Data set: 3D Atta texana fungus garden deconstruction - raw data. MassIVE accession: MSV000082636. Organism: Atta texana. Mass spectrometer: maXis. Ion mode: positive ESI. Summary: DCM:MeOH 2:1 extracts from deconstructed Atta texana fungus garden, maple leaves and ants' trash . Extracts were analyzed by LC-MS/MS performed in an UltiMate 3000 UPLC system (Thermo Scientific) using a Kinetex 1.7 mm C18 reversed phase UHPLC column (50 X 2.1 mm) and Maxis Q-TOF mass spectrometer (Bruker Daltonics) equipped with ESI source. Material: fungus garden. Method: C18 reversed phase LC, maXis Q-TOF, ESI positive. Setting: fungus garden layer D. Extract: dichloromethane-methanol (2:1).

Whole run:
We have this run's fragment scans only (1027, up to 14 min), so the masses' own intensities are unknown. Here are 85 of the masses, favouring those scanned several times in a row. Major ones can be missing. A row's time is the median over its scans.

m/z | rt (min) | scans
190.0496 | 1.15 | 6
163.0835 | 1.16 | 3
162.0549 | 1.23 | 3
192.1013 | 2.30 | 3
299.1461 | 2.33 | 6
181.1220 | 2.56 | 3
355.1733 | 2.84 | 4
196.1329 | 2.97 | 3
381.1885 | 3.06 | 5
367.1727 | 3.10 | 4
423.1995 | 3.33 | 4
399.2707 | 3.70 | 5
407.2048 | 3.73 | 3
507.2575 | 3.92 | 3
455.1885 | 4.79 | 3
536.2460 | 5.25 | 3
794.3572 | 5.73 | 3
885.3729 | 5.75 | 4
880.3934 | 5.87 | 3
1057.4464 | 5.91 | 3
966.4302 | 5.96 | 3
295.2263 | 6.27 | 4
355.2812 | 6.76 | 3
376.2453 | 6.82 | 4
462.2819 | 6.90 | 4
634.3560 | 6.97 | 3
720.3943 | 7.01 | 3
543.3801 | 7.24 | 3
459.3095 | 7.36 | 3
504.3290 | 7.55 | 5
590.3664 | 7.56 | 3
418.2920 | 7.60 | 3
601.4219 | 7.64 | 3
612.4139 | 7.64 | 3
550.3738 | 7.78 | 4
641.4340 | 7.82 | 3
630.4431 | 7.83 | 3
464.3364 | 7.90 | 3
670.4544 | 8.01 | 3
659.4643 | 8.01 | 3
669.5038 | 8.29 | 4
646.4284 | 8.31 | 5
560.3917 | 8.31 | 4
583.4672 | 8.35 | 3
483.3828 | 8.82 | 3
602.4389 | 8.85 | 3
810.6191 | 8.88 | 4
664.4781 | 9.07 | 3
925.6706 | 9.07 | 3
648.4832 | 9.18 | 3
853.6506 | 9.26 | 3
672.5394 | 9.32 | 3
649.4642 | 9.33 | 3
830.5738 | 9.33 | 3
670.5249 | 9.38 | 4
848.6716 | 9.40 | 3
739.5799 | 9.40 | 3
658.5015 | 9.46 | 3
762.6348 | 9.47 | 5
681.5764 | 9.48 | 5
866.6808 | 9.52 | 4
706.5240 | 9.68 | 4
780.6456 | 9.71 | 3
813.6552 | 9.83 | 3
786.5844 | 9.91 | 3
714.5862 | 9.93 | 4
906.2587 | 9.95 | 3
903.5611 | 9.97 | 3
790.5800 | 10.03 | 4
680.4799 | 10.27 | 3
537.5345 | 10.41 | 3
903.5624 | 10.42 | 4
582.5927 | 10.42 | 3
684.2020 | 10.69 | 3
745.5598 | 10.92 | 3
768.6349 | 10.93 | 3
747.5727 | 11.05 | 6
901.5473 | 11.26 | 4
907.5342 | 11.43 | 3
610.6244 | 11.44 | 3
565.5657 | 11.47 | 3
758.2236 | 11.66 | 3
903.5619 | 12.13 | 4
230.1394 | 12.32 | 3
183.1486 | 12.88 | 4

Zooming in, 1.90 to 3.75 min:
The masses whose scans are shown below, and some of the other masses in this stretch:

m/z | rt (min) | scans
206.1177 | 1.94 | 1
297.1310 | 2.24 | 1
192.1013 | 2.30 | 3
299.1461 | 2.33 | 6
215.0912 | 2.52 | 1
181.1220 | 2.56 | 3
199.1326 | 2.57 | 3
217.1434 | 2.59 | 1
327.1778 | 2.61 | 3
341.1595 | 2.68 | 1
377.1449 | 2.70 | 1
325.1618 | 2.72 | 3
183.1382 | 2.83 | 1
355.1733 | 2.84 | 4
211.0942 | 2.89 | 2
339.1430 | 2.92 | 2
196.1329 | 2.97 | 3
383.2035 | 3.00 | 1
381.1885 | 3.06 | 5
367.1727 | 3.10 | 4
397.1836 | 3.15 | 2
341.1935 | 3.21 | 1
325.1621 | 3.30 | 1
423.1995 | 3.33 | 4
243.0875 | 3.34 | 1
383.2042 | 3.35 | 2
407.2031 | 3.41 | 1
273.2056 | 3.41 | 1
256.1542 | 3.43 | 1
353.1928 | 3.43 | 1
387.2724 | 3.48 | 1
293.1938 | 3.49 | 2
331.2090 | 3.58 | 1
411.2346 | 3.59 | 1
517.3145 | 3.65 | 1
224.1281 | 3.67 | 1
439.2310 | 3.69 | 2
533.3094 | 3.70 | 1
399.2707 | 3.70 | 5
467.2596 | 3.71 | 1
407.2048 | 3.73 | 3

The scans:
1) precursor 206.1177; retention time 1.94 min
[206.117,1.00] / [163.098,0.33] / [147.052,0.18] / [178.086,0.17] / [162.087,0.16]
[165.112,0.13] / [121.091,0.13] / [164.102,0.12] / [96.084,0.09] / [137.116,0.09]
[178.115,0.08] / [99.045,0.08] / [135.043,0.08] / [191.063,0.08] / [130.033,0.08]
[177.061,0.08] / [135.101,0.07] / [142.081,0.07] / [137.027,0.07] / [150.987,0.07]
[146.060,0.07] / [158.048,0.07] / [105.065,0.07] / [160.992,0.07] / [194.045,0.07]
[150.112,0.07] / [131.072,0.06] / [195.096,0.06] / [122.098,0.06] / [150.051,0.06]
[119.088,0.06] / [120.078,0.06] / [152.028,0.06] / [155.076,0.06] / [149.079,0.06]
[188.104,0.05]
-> Ion formula probably C12H16NO2+.

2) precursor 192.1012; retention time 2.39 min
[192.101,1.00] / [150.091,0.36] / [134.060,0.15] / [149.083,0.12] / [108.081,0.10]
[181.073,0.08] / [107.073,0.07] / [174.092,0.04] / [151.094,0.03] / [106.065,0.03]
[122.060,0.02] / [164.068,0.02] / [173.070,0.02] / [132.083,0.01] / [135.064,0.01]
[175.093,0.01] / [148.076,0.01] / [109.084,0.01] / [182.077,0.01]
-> Composition C11H14NO2+; not identified further. Class: Pyridines and derivatives.
Peak assignments:
192.101 = C11H14NO2+ precursor
174.092 = C11H12NO+
150.091 = C9H12NO+
149.083 = C9H11NO+•
134.060 = C8H8NO+
122.060 = C7H8NO+
108.081 = C7H10N+
107.073 = C7H9N+•
106.065 = C7H8N+

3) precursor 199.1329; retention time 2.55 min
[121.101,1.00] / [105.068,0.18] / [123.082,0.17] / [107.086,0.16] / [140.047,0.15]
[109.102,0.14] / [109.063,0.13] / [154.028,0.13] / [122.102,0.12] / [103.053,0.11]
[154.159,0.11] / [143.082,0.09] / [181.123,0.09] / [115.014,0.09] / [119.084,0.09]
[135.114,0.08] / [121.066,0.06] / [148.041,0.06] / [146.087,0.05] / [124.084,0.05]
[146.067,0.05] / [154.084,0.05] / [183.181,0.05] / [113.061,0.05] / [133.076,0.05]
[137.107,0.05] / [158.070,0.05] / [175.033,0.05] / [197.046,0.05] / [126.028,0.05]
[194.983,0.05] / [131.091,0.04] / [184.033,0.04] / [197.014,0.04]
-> Composition C11H19O3+; not identified further.
Peak assignments:
181.123 = C11H17O2+
121.101 = C9H13+
109.102 = C8H13+
107.086 = C8H11+

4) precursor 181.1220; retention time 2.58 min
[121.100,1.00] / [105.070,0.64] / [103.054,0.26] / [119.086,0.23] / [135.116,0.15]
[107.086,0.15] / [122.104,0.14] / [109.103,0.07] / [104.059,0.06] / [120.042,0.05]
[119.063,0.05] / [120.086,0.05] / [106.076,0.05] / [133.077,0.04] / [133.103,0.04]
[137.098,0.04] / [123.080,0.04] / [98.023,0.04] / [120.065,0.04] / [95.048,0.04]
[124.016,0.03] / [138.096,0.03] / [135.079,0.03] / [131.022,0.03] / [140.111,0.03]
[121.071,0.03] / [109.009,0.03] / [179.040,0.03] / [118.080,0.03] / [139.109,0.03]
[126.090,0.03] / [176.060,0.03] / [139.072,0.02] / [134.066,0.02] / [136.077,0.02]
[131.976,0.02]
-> Composition C11H17O2+; not identified further.
Peak assignments:
135.116 = C10H15+
121.100 = C9H13+
119.086 = C9H11+
107.086 = C8H11+
105.070 = C8H9+
103.054 = C8H7+

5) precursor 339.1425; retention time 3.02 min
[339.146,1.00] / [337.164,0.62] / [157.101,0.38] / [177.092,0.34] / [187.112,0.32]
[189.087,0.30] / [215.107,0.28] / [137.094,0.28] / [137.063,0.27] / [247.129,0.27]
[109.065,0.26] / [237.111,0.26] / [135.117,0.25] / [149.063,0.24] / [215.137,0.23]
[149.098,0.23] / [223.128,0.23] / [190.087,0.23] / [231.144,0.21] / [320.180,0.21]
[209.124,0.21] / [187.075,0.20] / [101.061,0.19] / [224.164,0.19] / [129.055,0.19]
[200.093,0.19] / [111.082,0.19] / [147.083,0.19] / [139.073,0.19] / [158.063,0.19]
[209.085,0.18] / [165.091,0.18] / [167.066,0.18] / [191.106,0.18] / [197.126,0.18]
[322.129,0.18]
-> Low-mass fragments fit 157.101 C12H13+, 135.117 C10H15+, 129.055 C6H9O3+.

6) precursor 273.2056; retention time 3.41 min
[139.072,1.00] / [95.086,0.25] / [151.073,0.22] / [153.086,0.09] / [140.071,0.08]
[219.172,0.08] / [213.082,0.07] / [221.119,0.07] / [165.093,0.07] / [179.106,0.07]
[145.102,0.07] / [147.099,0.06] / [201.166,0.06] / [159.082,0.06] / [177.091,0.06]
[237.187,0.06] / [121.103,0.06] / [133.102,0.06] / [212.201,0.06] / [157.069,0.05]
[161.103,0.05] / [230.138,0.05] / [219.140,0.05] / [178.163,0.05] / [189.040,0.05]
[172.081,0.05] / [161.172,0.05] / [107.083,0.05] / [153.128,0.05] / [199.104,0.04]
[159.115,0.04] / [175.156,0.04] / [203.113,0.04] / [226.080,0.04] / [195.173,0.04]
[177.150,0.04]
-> Ion formula probably C15H29O4+. Some main peaks are unassigned, so the spectrum may be mixed.

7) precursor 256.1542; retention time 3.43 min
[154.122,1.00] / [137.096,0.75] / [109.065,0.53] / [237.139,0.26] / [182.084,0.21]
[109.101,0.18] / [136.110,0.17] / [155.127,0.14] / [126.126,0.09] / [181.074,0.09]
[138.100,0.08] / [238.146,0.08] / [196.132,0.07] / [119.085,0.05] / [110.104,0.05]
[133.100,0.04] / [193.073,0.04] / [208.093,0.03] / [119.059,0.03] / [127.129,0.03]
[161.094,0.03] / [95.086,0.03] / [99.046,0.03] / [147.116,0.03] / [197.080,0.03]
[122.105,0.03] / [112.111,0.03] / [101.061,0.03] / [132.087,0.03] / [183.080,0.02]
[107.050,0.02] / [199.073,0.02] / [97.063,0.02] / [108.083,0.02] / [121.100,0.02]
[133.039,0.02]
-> Ion formula probably C13H22NO4+.
Peak assignments:
154.122 = C9H16NO+
137.096 = C9H13O+
133.100 = C10H13+
119.085 = C9H11+
109.101 = C8H13+
109.065 = C7H9O+

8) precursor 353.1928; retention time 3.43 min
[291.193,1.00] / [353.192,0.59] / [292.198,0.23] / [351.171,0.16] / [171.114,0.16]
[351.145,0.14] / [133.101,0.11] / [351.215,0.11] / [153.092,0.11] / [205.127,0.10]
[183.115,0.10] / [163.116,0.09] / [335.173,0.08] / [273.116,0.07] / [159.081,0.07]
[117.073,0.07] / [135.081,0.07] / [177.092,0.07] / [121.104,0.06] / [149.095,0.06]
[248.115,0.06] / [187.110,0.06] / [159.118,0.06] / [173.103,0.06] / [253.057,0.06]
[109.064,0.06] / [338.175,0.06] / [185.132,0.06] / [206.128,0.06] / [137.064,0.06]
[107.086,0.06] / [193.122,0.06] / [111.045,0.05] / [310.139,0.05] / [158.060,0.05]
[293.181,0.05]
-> Ion formula probably C17H30NaO6+.
Peak assignments:
353.192 = C17H30NaO6+ precursor
291.193 = C16H28NaO3+
193.122 = C12H17O2+
185.132 = C14H17+
153.092 = C9H13O2+
135.081 = C9H11O+
133.101 = C10H13+
109.064 = C7H9O+
107.086 = C8H11+

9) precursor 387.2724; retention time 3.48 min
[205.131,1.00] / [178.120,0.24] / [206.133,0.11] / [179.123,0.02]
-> Composition C20H36N4NaO2+; not identified further.
Peak assignments:
205.131 = C10H18N2NaO+
178.120 = C9H17NNaO+

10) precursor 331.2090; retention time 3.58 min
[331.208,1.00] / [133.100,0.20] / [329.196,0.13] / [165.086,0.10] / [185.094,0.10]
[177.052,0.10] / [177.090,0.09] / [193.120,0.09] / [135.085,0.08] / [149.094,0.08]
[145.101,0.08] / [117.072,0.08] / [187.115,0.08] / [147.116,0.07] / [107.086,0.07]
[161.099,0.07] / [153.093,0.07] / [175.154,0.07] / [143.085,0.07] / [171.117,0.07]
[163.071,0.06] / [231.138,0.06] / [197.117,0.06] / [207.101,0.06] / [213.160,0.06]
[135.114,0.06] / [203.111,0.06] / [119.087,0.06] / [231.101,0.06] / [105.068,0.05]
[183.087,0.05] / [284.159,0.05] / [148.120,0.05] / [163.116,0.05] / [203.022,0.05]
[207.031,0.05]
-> Low-mass fragments fit 171.117 C13H15+, 147.116 C11H15+, 145.101 C11H13+, 143.085 C11H11+, 133.100 C10H13+, 107.086 C8H11+.

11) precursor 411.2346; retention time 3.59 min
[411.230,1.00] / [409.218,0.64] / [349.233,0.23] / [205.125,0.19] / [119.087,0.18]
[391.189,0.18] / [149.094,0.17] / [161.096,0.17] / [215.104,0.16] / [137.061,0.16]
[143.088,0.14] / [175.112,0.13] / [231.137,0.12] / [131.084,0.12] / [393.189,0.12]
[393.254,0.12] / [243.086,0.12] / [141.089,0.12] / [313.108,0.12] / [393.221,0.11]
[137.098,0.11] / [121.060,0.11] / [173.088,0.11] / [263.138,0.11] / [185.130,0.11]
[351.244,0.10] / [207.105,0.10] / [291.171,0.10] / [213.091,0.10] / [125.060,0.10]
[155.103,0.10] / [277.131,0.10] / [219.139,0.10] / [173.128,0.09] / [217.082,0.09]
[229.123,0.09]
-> Tentative formulas, best first: C20H36NaO7+, score 0.09. Low-mass fragments fit 125.060 C7H9O2+.

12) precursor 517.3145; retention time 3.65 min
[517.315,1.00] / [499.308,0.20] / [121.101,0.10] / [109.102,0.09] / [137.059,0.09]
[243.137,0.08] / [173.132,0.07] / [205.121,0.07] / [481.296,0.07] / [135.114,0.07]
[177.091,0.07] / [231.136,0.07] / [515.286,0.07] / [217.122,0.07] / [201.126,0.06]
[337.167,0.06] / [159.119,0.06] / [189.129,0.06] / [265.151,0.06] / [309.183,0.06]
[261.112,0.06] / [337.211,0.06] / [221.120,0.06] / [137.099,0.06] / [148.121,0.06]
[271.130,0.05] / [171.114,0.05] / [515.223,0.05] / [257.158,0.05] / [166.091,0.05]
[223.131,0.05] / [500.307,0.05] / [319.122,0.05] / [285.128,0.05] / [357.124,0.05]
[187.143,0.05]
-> Ion formula probably C30H45O7+.

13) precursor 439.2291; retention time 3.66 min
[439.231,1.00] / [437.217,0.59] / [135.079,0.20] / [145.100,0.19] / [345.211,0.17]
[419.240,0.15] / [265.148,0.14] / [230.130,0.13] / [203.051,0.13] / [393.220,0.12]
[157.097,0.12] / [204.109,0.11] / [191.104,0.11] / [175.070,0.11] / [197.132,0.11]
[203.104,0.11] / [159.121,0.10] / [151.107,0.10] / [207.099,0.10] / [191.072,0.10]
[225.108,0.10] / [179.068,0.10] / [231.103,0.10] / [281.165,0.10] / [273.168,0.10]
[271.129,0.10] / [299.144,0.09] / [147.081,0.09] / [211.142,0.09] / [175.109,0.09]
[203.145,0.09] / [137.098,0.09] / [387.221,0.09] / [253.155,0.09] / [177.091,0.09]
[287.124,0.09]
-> Ion formula probably C21H36NaO8+. This scan alone may not settle the call.

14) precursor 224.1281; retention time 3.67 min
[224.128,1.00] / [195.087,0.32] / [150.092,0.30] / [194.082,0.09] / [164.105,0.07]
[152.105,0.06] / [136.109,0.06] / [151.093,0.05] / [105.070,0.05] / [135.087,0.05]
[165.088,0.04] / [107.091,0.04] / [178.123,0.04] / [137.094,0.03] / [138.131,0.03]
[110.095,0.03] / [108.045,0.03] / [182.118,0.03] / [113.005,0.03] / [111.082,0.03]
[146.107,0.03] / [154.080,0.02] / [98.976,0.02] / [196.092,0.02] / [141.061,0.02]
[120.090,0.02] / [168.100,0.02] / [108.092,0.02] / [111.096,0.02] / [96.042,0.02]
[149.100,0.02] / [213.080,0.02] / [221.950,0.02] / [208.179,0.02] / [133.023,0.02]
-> Ion formula probably C12H18NO3+. This scan alone may not settle the call.

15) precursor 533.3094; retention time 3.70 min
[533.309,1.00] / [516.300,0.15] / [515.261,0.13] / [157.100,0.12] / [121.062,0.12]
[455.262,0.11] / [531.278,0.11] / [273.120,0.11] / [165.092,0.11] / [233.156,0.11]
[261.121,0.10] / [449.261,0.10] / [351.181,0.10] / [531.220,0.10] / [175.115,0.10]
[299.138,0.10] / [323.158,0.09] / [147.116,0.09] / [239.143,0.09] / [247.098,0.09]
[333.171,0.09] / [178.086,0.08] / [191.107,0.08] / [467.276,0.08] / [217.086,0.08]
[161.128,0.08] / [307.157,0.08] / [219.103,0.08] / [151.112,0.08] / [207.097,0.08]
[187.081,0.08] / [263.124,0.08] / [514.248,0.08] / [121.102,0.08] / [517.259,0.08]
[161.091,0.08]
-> Ion formula probably C30H45O8+.

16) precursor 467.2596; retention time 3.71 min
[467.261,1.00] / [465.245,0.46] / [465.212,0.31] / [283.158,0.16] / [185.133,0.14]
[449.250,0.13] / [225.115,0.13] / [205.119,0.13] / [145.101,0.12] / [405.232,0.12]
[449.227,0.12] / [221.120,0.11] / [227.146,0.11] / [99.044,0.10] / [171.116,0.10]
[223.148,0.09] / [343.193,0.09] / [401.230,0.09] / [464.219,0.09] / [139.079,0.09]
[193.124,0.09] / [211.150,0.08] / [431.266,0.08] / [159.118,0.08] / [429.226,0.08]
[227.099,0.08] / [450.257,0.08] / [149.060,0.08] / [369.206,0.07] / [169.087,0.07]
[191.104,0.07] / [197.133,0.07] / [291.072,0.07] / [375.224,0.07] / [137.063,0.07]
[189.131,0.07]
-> Ion formula probably C23H40NaO8+. This scan alone may not settle the call.

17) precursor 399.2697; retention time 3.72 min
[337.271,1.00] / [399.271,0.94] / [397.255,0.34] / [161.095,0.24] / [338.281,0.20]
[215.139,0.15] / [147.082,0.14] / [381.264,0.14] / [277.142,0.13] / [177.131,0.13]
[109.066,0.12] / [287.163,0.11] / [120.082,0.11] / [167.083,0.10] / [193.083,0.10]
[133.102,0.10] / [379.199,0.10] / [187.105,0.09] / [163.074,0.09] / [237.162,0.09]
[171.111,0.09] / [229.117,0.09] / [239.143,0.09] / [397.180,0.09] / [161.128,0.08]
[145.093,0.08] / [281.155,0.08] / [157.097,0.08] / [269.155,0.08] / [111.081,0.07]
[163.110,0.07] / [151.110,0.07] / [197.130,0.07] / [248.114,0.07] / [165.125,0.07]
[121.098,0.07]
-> Low-mass fragments fit 161.128 C7H17N2O2+, 157.097 C7H13N2O2+, 111.081 C7H11O+.

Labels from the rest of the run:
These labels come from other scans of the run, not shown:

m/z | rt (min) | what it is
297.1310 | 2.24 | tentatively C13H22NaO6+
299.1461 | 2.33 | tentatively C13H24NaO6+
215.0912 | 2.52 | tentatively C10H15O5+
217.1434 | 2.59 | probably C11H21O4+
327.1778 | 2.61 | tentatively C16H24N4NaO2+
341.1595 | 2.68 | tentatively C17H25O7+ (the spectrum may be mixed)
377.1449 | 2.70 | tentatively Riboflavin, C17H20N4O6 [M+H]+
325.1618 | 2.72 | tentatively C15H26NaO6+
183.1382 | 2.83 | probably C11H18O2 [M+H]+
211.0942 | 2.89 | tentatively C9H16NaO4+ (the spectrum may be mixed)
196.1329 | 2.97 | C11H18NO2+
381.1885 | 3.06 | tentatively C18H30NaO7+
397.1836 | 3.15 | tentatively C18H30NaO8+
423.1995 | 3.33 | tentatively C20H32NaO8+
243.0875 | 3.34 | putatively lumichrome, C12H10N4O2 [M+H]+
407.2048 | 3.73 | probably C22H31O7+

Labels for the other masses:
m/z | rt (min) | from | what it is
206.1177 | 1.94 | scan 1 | tentatively C12H16NO2+
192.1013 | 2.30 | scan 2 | C11H14NO2+
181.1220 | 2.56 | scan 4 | C11H17O2+
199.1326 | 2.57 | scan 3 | C11H19O3+
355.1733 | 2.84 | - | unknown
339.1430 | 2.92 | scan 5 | unknown
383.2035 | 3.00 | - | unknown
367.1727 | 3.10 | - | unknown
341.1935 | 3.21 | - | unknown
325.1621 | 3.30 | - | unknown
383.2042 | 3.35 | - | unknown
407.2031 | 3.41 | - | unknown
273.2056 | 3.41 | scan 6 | tentatively C15H29O4+ (the spectrum may be mixed)
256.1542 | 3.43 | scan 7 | tentatively C13H22NO4+
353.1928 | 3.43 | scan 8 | tentatively C17H30NaO6+
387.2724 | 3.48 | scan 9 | C20H36N4NaO2+
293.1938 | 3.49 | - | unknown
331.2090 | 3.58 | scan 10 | unknown
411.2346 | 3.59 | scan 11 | unknown
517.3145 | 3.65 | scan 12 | tentatively C30H45O7+
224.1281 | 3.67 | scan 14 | tentatively C12H18NO3+
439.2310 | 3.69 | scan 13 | tentatively C21H36NaO8+
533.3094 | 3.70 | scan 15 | tentatively C30H45O8+
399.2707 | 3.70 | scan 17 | unknown
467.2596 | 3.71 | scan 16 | tentatively C23H40NaO8+